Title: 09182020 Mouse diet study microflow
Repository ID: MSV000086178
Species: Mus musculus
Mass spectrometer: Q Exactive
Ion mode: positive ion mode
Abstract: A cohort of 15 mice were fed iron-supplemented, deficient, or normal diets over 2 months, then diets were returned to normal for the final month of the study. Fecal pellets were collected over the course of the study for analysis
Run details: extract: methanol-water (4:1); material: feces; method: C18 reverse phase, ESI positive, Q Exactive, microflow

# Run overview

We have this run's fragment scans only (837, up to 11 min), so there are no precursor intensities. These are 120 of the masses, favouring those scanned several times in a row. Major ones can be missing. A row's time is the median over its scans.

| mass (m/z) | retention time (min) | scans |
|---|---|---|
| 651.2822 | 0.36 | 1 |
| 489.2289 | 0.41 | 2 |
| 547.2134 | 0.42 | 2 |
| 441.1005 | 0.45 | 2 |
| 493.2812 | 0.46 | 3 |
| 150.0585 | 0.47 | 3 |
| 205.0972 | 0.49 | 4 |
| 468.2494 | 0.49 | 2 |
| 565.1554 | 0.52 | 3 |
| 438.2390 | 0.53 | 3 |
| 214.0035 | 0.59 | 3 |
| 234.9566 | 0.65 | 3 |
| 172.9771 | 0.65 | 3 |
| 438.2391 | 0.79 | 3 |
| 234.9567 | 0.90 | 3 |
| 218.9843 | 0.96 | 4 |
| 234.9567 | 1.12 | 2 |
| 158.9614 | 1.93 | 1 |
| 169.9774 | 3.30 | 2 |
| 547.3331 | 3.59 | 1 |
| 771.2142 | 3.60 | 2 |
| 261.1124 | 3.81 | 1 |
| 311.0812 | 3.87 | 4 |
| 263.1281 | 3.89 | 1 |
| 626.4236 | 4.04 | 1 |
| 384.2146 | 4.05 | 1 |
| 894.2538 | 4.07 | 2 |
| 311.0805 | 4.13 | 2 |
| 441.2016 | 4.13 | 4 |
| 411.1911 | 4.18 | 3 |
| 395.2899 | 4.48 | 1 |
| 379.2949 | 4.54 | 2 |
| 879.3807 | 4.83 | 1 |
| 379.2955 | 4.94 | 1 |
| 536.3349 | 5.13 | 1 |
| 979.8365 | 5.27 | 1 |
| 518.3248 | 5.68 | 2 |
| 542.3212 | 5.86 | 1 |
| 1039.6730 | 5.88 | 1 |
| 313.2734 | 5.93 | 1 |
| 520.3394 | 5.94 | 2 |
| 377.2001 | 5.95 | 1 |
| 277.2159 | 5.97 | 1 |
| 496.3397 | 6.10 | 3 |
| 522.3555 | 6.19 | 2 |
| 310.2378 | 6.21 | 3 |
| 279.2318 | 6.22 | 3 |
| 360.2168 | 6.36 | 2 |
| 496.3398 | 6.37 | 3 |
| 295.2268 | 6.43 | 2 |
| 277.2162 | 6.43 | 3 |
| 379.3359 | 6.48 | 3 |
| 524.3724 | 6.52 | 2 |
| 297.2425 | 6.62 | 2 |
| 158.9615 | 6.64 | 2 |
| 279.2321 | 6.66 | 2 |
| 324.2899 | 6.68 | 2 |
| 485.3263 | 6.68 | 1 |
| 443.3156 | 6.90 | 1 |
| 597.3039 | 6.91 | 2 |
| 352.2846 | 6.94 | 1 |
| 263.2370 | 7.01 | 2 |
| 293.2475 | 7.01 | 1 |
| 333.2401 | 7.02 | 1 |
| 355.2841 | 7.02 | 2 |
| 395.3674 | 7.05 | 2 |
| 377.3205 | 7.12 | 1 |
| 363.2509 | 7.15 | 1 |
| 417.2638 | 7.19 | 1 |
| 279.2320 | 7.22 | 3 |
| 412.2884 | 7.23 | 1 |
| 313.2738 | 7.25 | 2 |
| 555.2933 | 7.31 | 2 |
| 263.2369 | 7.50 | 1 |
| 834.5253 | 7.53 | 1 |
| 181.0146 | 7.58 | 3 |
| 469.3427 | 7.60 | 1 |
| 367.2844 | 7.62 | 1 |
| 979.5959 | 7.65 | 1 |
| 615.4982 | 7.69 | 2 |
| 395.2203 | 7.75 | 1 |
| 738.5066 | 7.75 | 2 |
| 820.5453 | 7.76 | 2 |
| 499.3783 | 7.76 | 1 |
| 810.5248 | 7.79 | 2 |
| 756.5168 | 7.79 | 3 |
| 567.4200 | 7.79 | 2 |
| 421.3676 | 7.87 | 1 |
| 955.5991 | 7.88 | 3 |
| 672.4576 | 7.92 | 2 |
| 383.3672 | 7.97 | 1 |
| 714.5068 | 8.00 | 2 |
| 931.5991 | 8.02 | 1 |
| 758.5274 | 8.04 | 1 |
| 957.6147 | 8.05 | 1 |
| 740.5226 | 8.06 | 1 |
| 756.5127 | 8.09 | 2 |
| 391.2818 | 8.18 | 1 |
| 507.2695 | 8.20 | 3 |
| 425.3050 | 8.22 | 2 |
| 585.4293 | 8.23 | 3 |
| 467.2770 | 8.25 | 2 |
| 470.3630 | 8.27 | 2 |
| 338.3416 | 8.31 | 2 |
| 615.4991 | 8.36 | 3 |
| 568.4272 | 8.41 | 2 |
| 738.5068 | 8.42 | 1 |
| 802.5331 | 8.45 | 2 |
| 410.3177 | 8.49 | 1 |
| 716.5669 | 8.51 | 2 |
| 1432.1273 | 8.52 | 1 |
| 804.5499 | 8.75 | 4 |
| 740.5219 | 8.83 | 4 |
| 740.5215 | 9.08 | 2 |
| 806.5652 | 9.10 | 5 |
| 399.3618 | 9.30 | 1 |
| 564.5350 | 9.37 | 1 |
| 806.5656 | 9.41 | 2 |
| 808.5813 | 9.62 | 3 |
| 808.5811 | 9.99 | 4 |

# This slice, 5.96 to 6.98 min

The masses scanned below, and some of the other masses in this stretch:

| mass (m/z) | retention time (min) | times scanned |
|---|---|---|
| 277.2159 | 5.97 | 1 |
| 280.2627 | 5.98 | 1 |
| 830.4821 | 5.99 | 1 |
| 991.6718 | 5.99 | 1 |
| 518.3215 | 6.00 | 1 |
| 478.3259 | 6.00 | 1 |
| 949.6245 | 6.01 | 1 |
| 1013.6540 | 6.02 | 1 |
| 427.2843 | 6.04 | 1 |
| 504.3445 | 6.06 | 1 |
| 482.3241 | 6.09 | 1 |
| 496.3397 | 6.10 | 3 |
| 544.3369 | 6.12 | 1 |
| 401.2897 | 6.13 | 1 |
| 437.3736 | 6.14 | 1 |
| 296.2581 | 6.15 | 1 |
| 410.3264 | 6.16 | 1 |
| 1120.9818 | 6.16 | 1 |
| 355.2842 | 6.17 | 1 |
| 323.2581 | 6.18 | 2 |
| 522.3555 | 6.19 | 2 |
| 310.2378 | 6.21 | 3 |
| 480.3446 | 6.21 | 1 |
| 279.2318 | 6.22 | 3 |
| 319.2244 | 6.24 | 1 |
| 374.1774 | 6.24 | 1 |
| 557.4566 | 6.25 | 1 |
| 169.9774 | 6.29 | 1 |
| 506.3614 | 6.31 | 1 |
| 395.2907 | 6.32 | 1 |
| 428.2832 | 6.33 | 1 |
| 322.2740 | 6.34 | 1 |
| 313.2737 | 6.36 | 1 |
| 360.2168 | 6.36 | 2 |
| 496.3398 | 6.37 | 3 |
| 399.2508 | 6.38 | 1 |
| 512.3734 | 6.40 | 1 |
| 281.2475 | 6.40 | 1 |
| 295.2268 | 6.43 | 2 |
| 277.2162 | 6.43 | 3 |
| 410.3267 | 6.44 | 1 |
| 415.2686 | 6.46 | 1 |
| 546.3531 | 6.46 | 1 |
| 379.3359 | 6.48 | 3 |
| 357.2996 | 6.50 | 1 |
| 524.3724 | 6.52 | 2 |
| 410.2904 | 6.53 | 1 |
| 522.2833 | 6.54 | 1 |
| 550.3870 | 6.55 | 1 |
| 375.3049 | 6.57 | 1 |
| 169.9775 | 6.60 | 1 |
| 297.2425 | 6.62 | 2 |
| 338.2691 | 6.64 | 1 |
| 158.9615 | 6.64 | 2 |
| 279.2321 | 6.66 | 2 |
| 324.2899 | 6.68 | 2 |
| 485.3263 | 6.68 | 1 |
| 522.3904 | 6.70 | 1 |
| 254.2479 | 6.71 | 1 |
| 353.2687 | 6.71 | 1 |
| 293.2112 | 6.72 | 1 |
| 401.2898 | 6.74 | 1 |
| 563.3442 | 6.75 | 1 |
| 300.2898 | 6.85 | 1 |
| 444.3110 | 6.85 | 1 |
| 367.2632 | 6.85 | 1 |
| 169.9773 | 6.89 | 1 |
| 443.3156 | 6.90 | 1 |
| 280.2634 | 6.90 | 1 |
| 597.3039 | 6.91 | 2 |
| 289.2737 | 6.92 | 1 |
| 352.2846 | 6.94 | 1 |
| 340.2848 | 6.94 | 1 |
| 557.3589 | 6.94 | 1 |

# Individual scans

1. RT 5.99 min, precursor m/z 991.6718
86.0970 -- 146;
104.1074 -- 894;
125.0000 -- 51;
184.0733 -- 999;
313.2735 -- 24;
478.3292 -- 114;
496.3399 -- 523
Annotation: Ion formula C48H101N2O14P2+; adduct and structure open.
Annotated peaks: 478.3292 = C24H49NO6P+ | 184.0733 = C5H15NO4P+ | 125.0000 = C2H6O4P+ | 104.1074 = C5H14NO+ | 86.0970 = C5H12N+

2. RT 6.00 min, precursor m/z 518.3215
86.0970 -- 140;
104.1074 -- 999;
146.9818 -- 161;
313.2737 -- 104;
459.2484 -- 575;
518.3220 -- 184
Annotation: LPC 16:0, C24H50NO7P, [M+Na]+ (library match).
Annotated peaks: 518.3220 = C24H50NNaO7P+ (precursor) | 459.2484 = C21H41NaO7P+ (loss of C3H9N) | 313.2737 = C19H37O3+ | 146.9818 = C2H5NaO4P+ | 104.1074 = C5H14NO+ | 86.0970 = C5H12N+

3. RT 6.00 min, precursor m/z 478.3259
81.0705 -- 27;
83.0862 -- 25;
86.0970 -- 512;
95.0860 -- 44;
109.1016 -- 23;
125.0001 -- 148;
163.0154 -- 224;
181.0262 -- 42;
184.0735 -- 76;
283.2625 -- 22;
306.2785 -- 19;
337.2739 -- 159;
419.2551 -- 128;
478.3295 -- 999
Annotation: Low-mass fragments fit 95.0860 C7H11+, 86.0970 C5H12N+, 81.0705 C6H9+.

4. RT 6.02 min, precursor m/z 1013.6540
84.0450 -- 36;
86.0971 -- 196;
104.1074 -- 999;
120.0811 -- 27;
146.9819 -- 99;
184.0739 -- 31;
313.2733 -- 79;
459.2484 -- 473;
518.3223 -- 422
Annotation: Comes out with scan 2, and the two masses fit one molecule, C24H50NO7P, as [M+Na]+ there and [2M+Na]+ here. So this ion is probably C48H100N2NaO14P2+.
Annotated peaks: 518.3223 = C24H50NNaO7P+ | 146.9819 = C2H5NaO4P+ | 104.1074 = C5H14NO+ | 86.0971 = C5H12N+

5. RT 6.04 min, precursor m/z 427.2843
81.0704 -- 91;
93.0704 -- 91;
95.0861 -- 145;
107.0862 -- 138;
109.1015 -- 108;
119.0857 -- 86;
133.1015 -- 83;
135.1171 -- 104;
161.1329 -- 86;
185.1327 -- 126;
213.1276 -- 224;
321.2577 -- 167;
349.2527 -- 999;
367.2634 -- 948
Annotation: Ion formula C27H39O4+; adduct and structure open.
Annotated peaks: 367.2634 = C25H35O2+ (loss of C2H4O2) | 349.2527 = C25H33O+ (loss of C2H6O3) | 321.2577 = C24H33+ | 213.1276 = C15H17O+ | 185.1327 = C14H17+ | 161.1329 = C12H17+ | 135.1171 = C10H15+ | 133.1015 = C10H13+ | 119.0857 = C9H11+ | 109.1015 = C8H13+ | 107.0862 = C8H11+ | 95.0861 = C7H11+ | 93.0704 = C7H9+ | 81.0704 = C6H9+

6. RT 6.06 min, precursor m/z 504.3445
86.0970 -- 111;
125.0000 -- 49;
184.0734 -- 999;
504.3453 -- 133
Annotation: Ion formula C26H51NO6P+; adduct and structure open. Likely class: Glycerophospholipids.
Annotated peaks: 504.3453 = C26H51NO6P+ (precursor) | 184.0734 = C5H15NO4P+ | 125.0000 = C2H6O4P+ | 86.0970 = C5H12N+
Chance of each structure for C26H50NO6P [M+H]+: CCCCCC=CCC=CCCCCCCCC1OCC(COP(=O)([O-])OCC[N+](C)(C)C)O1 (7%) | something else (93%)

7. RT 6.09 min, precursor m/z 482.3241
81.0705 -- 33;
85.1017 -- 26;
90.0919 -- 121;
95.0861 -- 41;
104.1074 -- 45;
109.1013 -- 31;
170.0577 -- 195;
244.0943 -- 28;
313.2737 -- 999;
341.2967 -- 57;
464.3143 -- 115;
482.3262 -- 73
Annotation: C23H49NO7P+; most likely C23H48NO7P as [M+H]+. No structure assigned. This scan alone may not settle the call.
Annotated peaks: 482.3262 = C23H49NO7P+ (precursor) | 464.3143 = C23H47NO6P+ (loss of H2O) | 313.2737 = C19H37O3+ | 170.0577 = C4H13NO4P+ | 104.1074 = C5H14NO+ | 95.0861 = C7H11+ | 90.0919 = C4H12NO+
Chance of each structure for C23H48NO7P [M+H]+: CCCCCCCCCCCCCCCCC(=O)OCC(O)COP(=O)(O)OCCNC (in silico) (15%) | something else (85%)

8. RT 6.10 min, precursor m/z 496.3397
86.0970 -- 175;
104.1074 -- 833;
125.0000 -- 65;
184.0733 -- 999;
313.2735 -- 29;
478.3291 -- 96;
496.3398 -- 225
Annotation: Lipid: LPC 16:0 (C24H50NO7P, [M+H]+).
Annotated peaks: 496.3398 = C24H51NO7P+ (precursor) | 478.3291 = C24H49NO6P+ (loss of H2O) | 184.0733 = C5H15NO4P+ | 125.0000 = C2H6O4P+ | 104.1074 = C5H14NO+ | 86.0970 = C5H12N+

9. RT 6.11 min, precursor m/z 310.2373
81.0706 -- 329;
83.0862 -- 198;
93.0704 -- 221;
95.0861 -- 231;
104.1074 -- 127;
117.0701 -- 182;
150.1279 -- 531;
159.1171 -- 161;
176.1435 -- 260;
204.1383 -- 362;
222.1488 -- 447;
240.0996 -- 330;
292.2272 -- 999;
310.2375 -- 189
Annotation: C18H32NO3+; most likely C18H31NO3 as [M+H]+. No structure assigned.
Annotated peaks: 310.2375 = C18H32NO3+ (precursor) | 292.2272 = C18H30NO2+ (loss of H2O) | 222.1488 = C13H20NO2+ (loss of C5H12O) | 176.1435 = C12H18N+ | 159.1171 = C12H15+ | 150.1279 = C10H16N+ | 117.0701 = C9H9+ | 104.1074 = C5H14NO+ | 95.0861 = C7H11+ | 93.0704 = C7H9+ | 83.0862 = C6H11+ | 81.0706 = C6H9+
Chance of each structure for C18H31NO3 [M+H]+: 8-(3-hydroxyimino-2-pentylcyclopenten-1-yl)octanoic acid, CCCCCC1=C(CCCCCCCC(=O)O)CCC1=NO (31%) | something else (69%)

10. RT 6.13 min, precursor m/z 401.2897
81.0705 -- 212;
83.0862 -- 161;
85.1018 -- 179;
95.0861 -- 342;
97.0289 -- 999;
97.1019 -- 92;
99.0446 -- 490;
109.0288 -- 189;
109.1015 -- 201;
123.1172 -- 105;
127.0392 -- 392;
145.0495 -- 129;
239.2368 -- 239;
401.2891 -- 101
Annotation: Ion formula C22H41O6+; adduct and structure open.
Annotated peaks: 401.2891 = C22H41O6+ (precursor) | 239.2368 = C16H31O+ | 145.0495 = C6H9O4+ | 127.0392 = C6H7O3+ | 123.1172 = C9H15+ | 109.1015 = C8H13+ | 109.0288 = C6H5O2+ | 99.0446 = C5H7O2+ | 97.1019 = C7H13+ | 97.0289 = C5H5O2+ | 95.0861 = C7H11+ | 85.1018 = C6H13+ | 83.0862 = C6H11+ | 81.0705 = C6H9+

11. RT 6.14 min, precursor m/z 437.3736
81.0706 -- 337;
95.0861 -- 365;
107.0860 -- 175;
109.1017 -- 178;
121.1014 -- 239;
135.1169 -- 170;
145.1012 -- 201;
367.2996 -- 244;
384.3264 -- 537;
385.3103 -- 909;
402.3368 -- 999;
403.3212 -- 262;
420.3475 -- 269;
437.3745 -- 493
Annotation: C26H49N2O3+ fits the precursor's mass; [M+H]+ of C26H48N2O3. Structure not assigned.
Annotated peaks: 437.3745 = C26H49N2O3+ (precursor) | 420.3475 = C26H46NO3+ (loss of NH3) | 402.3368 = C26H44NO2+ (loss of H2O + NH3) | 384.3264 = C26H42NO+ (loss of 2 H2O + NH3) | 145.1012 = C11H13+ | 135.1169 = C10H15+ | 109.1017 = C8H13+ | 107.0860 = C8H11+ | 95.0861 = C7H11+ | 81.0706 = C6H9+

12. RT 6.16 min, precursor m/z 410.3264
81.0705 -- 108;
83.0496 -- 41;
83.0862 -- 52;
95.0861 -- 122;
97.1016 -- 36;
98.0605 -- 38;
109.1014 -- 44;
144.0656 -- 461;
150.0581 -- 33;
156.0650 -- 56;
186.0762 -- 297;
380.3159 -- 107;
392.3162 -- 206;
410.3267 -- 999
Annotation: Ion formula C24H44NO4+; adduct and structure open.
Annotated peaks: 410.3267 = C24H44NO4+ (precursor) | 392.3162 = C24H42NO3+ (loss of H2O) | 380.3159 = C23H42NO3+ (loss of CH2O) | 186.0762 = C8H12NO4+ | 144.0656 = C6H10NO3+ | 109.1014 = C8H13+ | 98.0605 = C5H8NO+ | 97.1016 = C7H13+ | 95.0861 = C7H11+ | 83.0862 = C6H11+ | 83.0496 = C5H7O+ | 81.0705 = C6H9+

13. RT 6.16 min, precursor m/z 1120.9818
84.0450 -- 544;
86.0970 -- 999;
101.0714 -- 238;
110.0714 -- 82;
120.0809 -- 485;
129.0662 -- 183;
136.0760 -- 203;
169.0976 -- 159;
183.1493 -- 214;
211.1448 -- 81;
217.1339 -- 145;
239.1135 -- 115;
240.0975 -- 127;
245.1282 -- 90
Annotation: Low-mass fragments fit 169.0976 C8H13N2O2+, 136.0760 C8H10NO+, 129.0662 C5H9N2O2+, 120.0809 C8H10N+, 110.0714 C5H8N3+, 101.0714 C4H9N2O+, 86.0970 C5H12N+, 84.0450 C4H6NO+. Possible markers: 136.0760 (tyrosine immonium), 120.0809 (phenylalanine immonium), 86.0970 (leucine or isoleucine immonium).

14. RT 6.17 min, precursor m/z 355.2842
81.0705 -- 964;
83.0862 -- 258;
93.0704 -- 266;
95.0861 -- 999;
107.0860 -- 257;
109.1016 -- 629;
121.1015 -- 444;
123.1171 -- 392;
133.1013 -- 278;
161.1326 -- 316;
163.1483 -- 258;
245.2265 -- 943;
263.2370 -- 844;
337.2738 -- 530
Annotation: C21H39O4+; most likely C21H38O4 as [M+H]+. No structure assigned.
Annotated peaks: 337.2738 = C21H37O3+ (loss of H2O) | 263.2370 = C18H31O+ (loss of C3H8O3) | 245.2265 = C18H29+ | 163.1483 = C12H19+ | 161.1326 = C12H17+ | 133.1013 = C10H13+ | 123.1171 = C9H15+ | 109.1016 = C8H13+ | 107.0860 = C8H11+ | 95.0861 = C7H11+ | 93.0704 = C7H9+ | 83.0862 = C6H11+ | 81.0705 = C6H9+

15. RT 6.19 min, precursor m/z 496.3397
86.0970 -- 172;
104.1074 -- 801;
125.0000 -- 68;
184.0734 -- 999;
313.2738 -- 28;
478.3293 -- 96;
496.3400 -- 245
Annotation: Lipid: LPC 16:0 (C24H50NO7P, [M+H]+).
Annotated peaks: 496.3400 = C24H51NO7P+ (precursor) | 478.3293 = C24H49NO6P+ (loss of H2O) | 184.0734 = C5H15NO4P+ | 125.0000 = C2H6O4P+ | 104.1074 = C5H14NO+ | 86.0970 = C5H12N+

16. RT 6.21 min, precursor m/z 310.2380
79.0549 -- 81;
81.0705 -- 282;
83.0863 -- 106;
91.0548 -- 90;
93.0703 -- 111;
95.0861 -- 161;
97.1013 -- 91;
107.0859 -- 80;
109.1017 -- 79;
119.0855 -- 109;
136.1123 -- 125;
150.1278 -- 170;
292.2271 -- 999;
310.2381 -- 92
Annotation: Ion formula C18H32NO3+; adduct and structure open.
Annotated peaks: 310.2381 = C18H32NO3+ (precursor) | 292.2271 = C18H30NO2+ (loss of H2O) | 150.1278 = C10H16N+ | 136.1123 = C9H14N+ | 119.0855 = C9H11+ | 109.1017 = C8H13+ | 107.0859 = C8H11+ | 97.1013 = C7H13+ | 95.0861 = C7H11+ | 93.0703 = C7H9+ | 91.0548 = C7H7+ | 83.0863 = C6H11+ | 81.0705 = C6H9+ | 79.0549 = C6H7+

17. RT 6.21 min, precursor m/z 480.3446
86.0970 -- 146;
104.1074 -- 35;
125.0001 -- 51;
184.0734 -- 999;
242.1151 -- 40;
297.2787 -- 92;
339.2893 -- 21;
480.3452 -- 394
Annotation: C24H51NO6P+; most likely C24H50NO6P as [M+H]+. No structure assigned. Likely class: Glycerophospholipids.
Annotated peaks: 480.3452 = C24H51NO6P+ (precursor) | 184.0734 = C5H15NO4P+ | 125.0001 = C2H6O4P+ | 86.0970 = C5H12N+

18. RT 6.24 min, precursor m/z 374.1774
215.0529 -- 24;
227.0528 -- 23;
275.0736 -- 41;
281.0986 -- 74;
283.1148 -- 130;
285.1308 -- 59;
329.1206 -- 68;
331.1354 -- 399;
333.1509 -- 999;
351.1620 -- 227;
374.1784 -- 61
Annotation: Reads as metal adduct ion.

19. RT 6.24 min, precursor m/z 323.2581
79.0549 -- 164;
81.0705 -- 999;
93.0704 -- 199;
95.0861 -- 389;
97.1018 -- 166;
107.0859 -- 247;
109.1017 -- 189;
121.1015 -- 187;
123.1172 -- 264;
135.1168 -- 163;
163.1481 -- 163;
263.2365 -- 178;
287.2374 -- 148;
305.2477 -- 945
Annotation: Ion formula C20H35O3+; adduct and structure open.
Annotated peaks: 305.2477 = C20H33O2+ (loss of H2O) | 287.2374 = C20H31O+ (loss of 2 H2O) | 163.1481 = C12H19+ | 135.1168 = C10H15+ | 123.1172 = C9H15+ | 109.1017 = C8H13+ | 107.0859 = C8H11+ | 97.1018 = C7H13+ | 95.0861 = C7H11+ | 93.0704 = C7H9+ | 81.0705 = C6H9+ | 79.0549 = C6H7+

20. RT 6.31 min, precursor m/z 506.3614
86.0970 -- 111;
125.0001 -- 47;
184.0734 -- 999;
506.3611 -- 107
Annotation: Tentatively the lipid LPC O-18:2 (C26H52NO6P, [M+H]+).
Annotated peaks: 506.3611 = C26H53NO6P+ (precursor) | 184.0734 = C5H15NO4P+ | 125.0001 = C2H6O4P+ | 86.0970 = C5H12N+

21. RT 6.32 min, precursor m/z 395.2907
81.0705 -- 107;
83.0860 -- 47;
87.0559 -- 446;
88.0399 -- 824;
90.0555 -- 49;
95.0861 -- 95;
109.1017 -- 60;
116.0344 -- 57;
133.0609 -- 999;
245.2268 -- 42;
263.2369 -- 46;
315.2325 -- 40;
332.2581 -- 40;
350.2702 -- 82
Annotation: Tentatively the lipid FA 18:2 amide of asparagine (C22H38N2O4, [M+H]+).
Annotated peaks: 350.2702 = C21H36NO3+ (loss of CH3NO) | 315.2325 = C21H31O2+ | 263.2369 = C18H31O+ | 245.2268 = C18H29+ | 133.0609 = C4H9N2O3+ | 116.0344 = C4H6NO3+ | 109.1017 = C8H13+ | 95.0861 = C7H11+ | 90.0555 = C3H8NO2+ | 88.0399 = C3H6NO2+ | 87.0559 = C3H7N2O+ | 83.0860 = C6H11+ | 81.0705 = C6H9+

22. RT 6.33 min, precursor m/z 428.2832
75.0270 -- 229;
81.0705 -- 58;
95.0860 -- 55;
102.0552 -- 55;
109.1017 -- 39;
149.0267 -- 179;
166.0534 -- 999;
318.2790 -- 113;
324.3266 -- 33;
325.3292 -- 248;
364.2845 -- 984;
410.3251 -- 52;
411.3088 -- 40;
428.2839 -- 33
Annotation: C23H42NO4S+; most likely C23H41NO4S as [M+H]+. No structure assigned.
Annotated peaks: 428.2839 = C23H42NO4S+ (precursor) | 364.2845 = C22H38NO3+ (loss of CH4OS) | 166.0534 = C5H12NO3S+ | 149.0267 = C5H9O3S+ | 102.0552 = C4H8NO2+ | 95.0860 = C7H11+ | 81.0705 = C6H9+ | 75.0270 = C3H7S+

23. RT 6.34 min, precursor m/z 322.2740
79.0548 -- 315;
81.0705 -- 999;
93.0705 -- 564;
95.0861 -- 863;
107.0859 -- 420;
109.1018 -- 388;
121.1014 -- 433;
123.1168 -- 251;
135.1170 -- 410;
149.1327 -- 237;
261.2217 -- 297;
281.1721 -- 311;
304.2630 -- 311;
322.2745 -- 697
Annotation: Ion formula C20H36NO2+; adduct and structure open.
Annotated peaks: 322.2745 = C20H36NO2+ (precursor) | 261.2217 = C18H29O+ (loss of C2H7NO) | 149.1327 = C11H17+ | 135.1170 = C10H15+ | 123.1168 = C9H15+ | 109.1018 = C8H13+ | 107.0859 = C8H11+ | 95.0861 = C7H11+ | 93.0705 = C7H9+ | 81.0705 = C6H9+ | 79.0548 = C6H7+

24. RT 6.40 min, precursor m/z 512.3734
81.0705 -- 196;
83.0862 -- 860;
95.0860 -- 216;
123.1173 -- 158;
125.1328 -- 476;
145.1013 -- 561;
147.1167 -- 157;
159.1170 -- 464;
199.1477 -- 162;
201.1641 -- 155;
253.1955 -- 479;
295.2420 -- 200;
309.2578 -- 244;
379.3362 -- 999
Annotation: Ion formula probably C32H50NO4+.
Annotated peaks: 379.3362 = C28H43+ | 309.2578 = C23H33+ | 295.2420 = C22H31+ | 253.1955 = C19H25+ | 201.1641 = C15H21+ | 159.1170 = C12H15+ | 147.1167 = C11H15+ | 145.1013 = C11H13+ | 125.1328 = C9H17+ | 123.1173 = C9H15+ | 95.0860 = C7H11+ | 83.0862 = C6H11+ | 81.0705 = C6H9+

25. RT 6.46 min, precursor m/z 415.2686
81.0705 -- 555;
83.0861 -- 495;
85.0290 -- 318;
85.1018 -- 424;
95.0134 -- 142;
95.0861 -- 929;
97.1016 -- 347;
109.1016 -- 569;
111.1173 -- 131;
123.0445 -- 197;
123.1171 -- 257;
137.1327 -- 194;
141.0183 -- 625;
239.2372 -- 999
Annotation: [M+H]+ of C22H38O7; a weak lead is Ascorbyl palmitate, CCCCCCCCCCCCCCCC(=O)OCC(O)C1OC(=O)C(O)=C1O or something close to it. Likely class: Fatty Acyls.
Annotated peaks: 239.2372 = C16H31O+ | 141.0183 = C6H5O4+ | 137.1327 = C10H17+ | 123.1171 = C9H15+ | 123.0445 = C7H7O2+ | 111.1173 = C8H15+ | 109.1016 = C8H13+ | 97.1016 = C7H13+ | 95.0861 = C7H11+ | 95.0134 = C5H3O2+ | 85.1018 = C6H13+ | 85.0290 = C4H5O2+ | 83.0861 = C6H11+ | 81.0705 = C6H9+

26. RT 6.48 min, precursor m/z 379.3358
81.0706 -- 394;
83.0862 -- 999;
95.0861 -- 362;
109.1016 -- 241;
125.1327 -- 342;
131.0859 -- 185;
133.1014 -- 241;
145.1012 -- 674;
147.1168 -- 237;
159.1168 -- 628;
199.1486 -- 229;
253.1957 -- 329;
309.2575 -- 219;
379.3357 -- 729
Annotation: Ion formula C28H43+; adduct and structure open. Likely class: Steroids and steroid derivatives.
Annotated peaks: 379.3357 = C28H43+ (precursor) | 253.1957 = C19H25+ | 199.1486 = C15H19+ | 159.1168 = C12H15+ | 147.1168 = C11H15+ | 145.1012 = C11H13+ | 133.1014 = C10H13+ | 131.0859 = C10H11+ | 125.1327 = C9H17+ | 109.1016 = C8H13+ | 95.0861 = C7H11+ | 83.0862 = C6H11+ | 81.0706 = C6H9+

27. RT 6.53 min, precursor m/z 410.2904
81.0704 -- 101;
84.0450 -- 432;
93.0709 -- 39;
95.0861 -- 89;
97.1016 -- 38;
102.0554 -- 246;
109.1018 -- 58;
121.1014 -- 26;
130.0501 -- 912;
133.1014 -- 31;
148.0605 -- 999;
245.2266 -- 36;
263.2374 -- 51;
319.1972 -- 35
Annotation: C23H40NO5+; most likely C23H39NO5 as [M+H]+. No structure assigned. Likely class: Carboxylic acids and derivatives.
Annotated peaks: 263.2374 = C18H31O+ | 148.0605 = C5H10NO4+ | 130.0501 = C5H8NO3+ | 109.1018 = C8H13+ | 102.0554 = C4H8NO2+ | 95.0861 = C7H11+ | 84.0450 = C4H6NO+ | 81.0704 = C6H9+

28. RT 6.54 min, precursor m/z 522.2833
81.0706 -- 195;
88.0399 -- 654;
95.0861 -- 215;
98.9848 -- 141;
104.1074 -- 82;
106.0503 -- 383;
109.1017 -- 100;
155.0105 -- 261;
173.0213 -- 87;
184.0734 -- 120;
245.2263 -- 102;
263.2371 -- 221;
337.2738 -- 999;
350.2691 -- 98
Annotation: Tentatively the lipid LPS 18:2 (C24H44NO9P, [M+H]+).
Annotated peaks: 350.2691 = C21H36NO3+ | 337.2738 = C21H37O3+ | 263.2371 = C18H31O+ | 245.2263 = C18H29+ | 184.0734 = C5H15NO4P+ | 173.0213 = C3H10O6P+ | 155.0105 = C3H8O5P+ | 109.1017 = C8H13+ | 106.0503 = C3H8NO3+ | 104.1074 = C5H14NO+ | 98.9848 = H4O4P+ | 95.0861 = C7H11+ | 88.0399 = C3H6NO2+ | 81.0706 = C6H9+

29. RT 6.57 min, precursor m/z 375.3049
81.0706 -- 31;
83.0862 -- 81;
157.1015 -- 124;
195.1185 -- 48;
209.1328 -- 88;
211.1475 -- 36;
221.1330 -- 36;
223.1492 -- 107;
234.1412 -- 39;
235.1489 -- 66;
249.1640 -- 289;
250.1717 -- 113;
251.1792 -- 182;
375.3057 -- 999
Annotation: Low-mass fragments fit 157.1015 C12H13+, 83.0862 C6H11+, 81.0706 C6H9+.

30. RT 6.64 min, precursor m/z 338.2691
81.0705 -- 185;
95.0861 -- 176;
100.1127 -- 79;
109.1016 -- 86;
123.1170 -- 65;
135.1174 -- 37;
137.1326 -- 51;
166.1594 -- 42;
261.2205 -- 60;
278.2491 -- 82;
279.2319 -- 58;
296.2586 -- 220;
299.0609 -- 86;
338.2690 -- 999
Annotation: Ion formula C20H36NO3+; adduct and structure open.
Annotated peaks: 338.2690 = C20H36NO3+ (precursor) | 296.2586 = C18H34NO2+ (loss of C2H2O) | 279.2319 = C18H31O2+ (loss of C2H5NO) | 278.2491 = C18H32NO+ (loss of C2H4O2) | 166.1594 = C11H20N+ | 137.1326 = C10H17+ | 135.1174 = C10H15+ | 123.1170 = C9H15+ | 109.1016 = C8H13+ | 100.1127 = C6H14N+ | 95.0861 = C7H11+ | 81.0705 = C6H9+

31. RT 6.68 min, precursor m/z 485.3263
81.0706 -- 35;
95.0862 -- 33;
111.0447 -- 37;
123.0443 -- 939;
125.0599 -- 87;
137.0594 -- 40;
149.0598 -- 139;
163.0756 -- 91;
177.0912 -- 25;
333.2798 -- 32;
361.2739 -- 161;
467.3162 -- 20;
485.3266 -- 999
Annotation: Ion formula C30H45O5+; adduct and structure open.
Annotated peaks: 485.3266 = C30H45O5+ (precursor) | 361.2739 = C23H37O3+ | 163.0756 = C10H11O2+ | 149.0598 = C9H9O2+ | 137.0594 = C8H9O2+ | 125.0599 = C7H9O2+ | 123.0443 = C7H7O2+

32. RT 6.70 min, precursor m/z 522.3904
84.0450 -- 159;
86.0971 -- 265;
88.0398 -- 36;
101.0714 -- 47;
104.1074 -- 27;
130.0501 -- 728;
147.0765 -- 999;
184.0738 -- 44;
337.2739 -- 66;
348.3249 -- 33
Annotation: C29H52N3O5+; most likely C29H51N3O5 as [M+H]+. No structure assigned.
Annotated peaks: 337.2739 = C21H37O3+ | 147.0765 = C5H11N2O3+ | 130.0501 = C5H8NO3+ | 101.0714 = C4H9N2O+ | 86.0971 = C5H12N+ | 84.0450 = C4H6NO+

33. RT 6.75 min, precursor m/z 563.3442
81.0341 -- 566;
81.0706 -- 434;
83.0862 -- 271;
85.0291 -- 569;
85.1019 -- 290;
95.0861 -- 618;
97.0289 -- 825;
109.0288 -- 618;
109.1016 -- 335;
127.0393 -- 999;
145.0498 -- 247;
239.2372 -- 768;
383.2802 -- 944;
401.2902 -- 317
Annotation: [M+H-H2O]+ of C28H52O12; a weak lead is alpha,alpha'-Trehalose 6-palmitate, CCCCCCCCCCCCCCCC(=O)OCC1OC(OC2OC(CO)C(O)C(O)C2O)C(O)C(O)C1O or something close to it.
Annotated peaks: 401.2902 = C22H41O6+ | 383.2802 = C22H39O5+ | 239.2372 = C16H31O+ | 145.0498 = C6H9O4+ | 127.0393 = C6H7O3+ | 109.1016 = C8H13+ | 109.0288 = C6H5O2+ | 97.0289 = C5H5O2+ | 95.0861 = C7H11+ | 85.1019 = C6H13+ | 85.0291 = C4H5O2+ | 83.0862 = C6H11+ | 81.0706 = C6H9+ | 81.0341 = C5H5O+
Chance of each structure for C28H52O12 [M+H-H2O]+: alpha,alpha'-Trehalose 6-palmitate, CCCCCCCCCCCCCCCC(=O)OCC1OC(OC2OC(CO)C(O)C(O)C2O)C(O)C(O)C1O (9%) | CCCCCCCCCCCCCCCC(=O)OCC1OC(OC2C(CO)OC(O)C(O)C2O)C(O)C(O)C1O (4%) | CCCCCCCCCCCCCCCC(=O)OC1C(OC2C(CO)OC(O)C(O)C2O)OC(CO)C(O)C1O (4%) | CCCCCCCCCCCCCCCC(=O)OC1C(CO)OC(OC2C(CO)OC(O)C(O)C2O)C(O)C1O (4%) | something else (79%)

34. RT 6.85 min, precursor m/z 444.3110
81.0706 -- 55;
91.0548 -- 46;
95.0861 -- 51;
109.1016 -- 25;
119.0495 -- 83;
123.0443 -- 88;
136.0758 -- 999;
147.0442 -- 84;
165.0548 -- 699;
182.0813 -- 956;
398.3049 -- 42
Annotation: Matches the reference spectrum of FA 18:2 amide of tyrosine: C27H41NO4, ion [M+H]+.
Annotated peaks: 182.0813 = C9H12NO3+ | 165.0548 = C9H9O3+ | 147.0442 = C9H7O2+ | 136.0758 = C8H10NO+ | 123.0443 = C7H7O2+ | 119.0495 = C8H7O+ | 109.1016 = C8H13+ | 95.0861 = C7H11+ | 91.0548 = C7H7+ | 81.0706 = C6H9+

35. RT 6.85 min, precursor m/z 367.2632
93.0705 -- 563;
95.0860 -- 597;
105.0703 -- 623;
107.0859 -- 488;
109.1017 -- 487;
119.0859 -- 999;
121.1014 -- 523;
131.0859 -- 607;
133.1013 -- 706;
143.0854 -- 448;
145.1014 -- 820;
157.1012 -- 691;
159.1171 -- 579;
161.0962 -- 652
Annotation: Ion formula C25H35O2+; adduct and structure open. Likely class: Prenol lipids.
Annotated peaks: 161.0962 = C11H13O+ | 159.1171 = C12H15+ | 157.1012 = C12H13+ | 145.1014 = C11H13+ | 143.0854 = C11H11+ | 133.1013 = C10H13+ | 131.0859 = C10H11+ | 119.0859 = C9H11+ | 109.1017 = C8H13+ | 107.0859 = C8H11+ | 105.0703 = C8H9+ | 95.0860 = C7H11+ | 93.0705 = C7H9+

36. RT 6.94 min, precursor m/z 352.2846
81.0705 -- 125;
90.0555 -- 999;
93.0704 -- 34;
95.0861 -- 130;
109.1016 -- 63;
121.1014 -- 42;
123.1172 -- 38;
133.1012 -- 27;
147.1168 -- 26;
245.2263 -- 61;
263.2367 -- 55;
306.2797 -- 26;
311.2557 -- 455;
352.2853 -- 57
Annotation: Ion formula C21H38NO3+; adduct and structure open.
Annotated peaks: 352.2853 = C21H38NO3+ (precursor) | 245.2263 = C18H29+ | 109.1016 = C8H13+ | 95.0861 = C7H11+ | 90.0555 = C3H8NO2+ | 81.0705 = C6H9+

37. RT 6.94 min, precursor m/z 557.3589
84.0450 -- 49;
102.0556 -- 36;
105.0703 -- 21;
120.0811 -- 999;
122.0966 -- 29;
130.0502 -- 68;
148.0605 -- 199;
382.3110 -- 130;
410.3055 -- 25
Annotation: Ion formula probably C32H49N2O6+.
Annotated peaks: 382.3110 = C26H40NO+ | 148.0605 = C5H10NO4+ | 130.0502 = C5H8NO3+ | 120.0811 = C8H10N+ | 84.0450 = C4H6NO+

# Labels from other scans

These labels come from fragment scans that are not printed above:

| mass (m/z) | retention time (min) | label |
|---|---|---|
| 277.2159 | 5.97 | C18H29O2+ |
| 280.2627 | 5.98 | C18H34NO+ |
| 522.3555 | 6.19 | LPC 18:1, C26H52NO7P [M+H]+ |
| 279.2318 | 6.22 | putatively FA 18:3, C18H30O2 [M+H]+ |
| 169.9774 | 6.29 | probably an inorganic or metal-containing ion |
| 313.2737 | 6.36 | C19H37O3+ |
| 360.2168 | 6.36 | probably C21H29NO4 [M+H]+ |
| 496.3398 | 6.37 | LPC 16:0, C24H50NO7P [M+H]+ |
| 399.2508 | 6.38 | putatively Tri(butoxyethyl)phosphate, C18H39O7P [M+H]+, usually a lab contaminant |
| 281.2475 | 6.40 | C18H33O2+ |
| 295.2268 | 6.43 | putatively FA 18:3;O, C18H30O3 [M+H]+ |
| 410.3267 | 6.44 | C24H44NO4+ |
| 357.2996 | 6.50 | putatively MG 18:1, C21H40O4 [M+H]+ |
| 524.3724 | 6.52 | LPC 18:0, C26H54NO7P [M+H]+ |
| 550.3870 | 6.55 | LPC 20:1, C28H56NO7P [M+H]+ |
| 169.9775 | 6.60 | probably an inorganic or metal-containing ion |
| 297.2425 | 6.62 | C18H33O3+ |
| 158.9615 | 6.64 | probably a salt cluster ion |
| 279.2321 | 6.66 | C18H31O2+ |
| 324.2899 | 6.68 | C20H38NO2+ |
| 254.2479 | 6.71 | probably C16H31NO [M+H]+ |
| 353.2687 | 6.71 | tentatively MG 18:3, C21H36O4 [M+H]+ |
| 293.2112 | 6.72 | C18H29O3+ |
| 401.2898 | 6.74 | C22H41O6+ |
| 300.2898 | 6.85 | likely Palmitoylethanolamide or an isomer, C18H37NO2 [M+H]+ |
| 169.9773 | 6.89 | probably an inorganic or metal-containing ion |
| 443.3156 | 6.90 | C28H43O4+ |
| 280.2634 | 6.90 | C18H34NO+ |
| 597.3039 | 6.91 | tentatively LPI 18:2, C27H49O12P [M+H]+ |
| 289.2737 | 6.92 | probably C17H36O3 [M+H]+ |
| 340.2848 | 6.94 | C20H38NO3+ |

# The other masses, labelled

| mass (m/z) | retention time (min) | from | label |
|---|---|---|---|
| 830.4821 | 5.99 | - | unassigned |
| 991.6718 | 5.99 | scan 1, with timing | probably [2M+H]+ of the molecule that gives 518.3215 (putatively LPC 16:0) |
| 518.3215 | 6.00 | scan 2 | putatively LPC 16:0, C24H50NO7P [M+Na]+ |
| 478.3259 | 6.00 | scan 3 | unassigned |
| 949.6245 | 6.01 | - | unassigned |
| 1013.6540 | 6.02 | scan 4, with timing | probably [2M+Na]+ of the molecule that gives 496.3397 (LPC 16:0) |
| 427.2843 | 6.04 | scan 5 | C27H39O4+ |
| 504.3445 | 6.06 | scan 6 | C26H51NO6P+ |
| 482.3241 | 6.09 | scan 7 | probably C23H48NO7P [M+H]+ |
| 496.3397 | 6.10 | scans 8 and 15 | LPC 16:0, C24H50NO7P [M+H]+ |
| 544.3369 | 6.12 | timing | probably [M+Na]+ of the molecule that gives 522.3555 (LPC 18:1) |
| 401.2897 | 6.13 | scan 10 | C22H41O6+ |
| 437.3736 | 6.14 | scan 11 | probably C26H48N2O3 [M+H]+ |
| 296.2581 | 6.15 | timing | probably [M+NH4]+ of the molecule that gives 279.2318 (putatively FA 18:3) |
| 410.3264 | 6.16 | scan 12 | C24H44NO4+ |
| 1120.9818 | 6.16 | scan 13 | unassigned |
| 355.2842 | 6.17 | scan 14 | probably C21H38O4 [M+H]+ |
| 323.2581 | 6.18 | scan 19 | C20H35O3+ |
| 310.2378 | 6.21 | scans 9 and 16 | probably C18H31NO3 [M+H]+ |
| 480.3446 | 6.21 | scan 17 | probably C24H50NO6P [M+H]+ |
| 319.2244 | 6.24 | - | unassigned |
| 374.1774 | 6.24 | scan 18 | probably a metal adduct ion |
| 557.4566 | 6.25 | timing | probably [2M+H]+ of the molecule that gives 279.2318 (putatively FA 18:3) |
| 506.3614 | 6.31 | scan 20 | tentatively LPC O-18:2, C26H52NO6P [M+H]+ |
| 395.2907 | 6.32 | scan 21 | tentatively FA 18:2 amide of asparagine, C22H38N2O4 [M+H]+ |
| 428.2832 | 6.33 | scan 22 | probably C23H41NO4S [M+H]+ |
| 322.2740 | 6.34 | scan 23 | C20H36NO2+ |
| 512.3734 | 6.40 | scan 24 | tentatively C32H50NO4+ |
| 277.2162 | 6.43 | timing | probably [M+H-H2O]+ of the molecule that gives 295.2268 (putatively FA 18:3;O) |
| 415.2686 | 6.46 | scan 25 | tentatively Ascorbyl palmitate or an isomer, C22H38O7 [M+H]+ |
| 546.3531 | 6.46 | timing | probably [M+Na]+ of the molecule that gives 524.3724 (LPC 18:0) |
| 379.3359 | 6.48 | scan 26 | C28H43+ |
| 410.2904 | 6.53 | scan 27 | probably C23H39NO5 [M+H]+ |
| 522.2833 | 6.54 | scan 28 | tentatively LPS 18:2, C24H44NO9P [M+H]+ |
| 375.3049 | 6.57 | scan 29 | unassigned |
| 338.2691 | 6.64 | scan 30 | C20H36NO3+ |
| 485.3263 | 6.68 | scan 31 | C30H45O5+ |
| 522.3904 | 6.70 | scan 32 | probably C29H51N3O5 [M+H]+ |
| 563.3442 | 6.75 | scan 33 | tentatively alpha,alpha'-Trehalose 6-palmitate or an isomer, C28H52O12 [M+H-H2O]+ |
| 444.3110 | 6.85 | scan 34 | putatively FA 18:2 amide of tyrosine, C27H41NO4 [M+H]+ |
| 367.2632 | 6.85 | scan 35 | C25H35O2+ |
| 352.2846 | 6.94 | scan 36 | C21H38NO3+ |
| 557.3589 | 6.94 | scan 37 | tentatively C32H49N2O6+ |

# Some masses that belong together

- At 6.00 min, 2 masses probably come from one molecule, putatively LPC 16:0 (C24H50NO7P): 518.3215 [M+Na]+ and 991.6718 [2M+H]+.
- At 6.10 min, 2 masses probably come from one molecule, LPC 16:0 (C24H50NO7P): 496.3397 [M+H]+ and 1013.6540 [2M+Na]+.
- At 6.19 min, 2 masses probably come from one molecule, LPC 18:1 (C26H52NO7P): 522.3555 [M+H]+ and 544.3369 [M+Na]+.
- At 6.22 min, 3 masses probably come from one molecule, putatively FA 18:3 (C18H30O2): 279.2318 [M+H]+, 296.2581 [M+NH4]+ and 557.4566 [2M+H]+.
- At 6.43 min, 2 masses probably come from one molecule, putatively FA 18:3;O (C18H30O3): 295.2268 [M+H]+ and 277.2162 [M+H-H2O]+.
- At 6.52 min, 2 masses probably come from one molecule, LPC 18:0 (C26H54NO7P): 524.3724 [M+H]+ and 546.3531 [M+Na]+.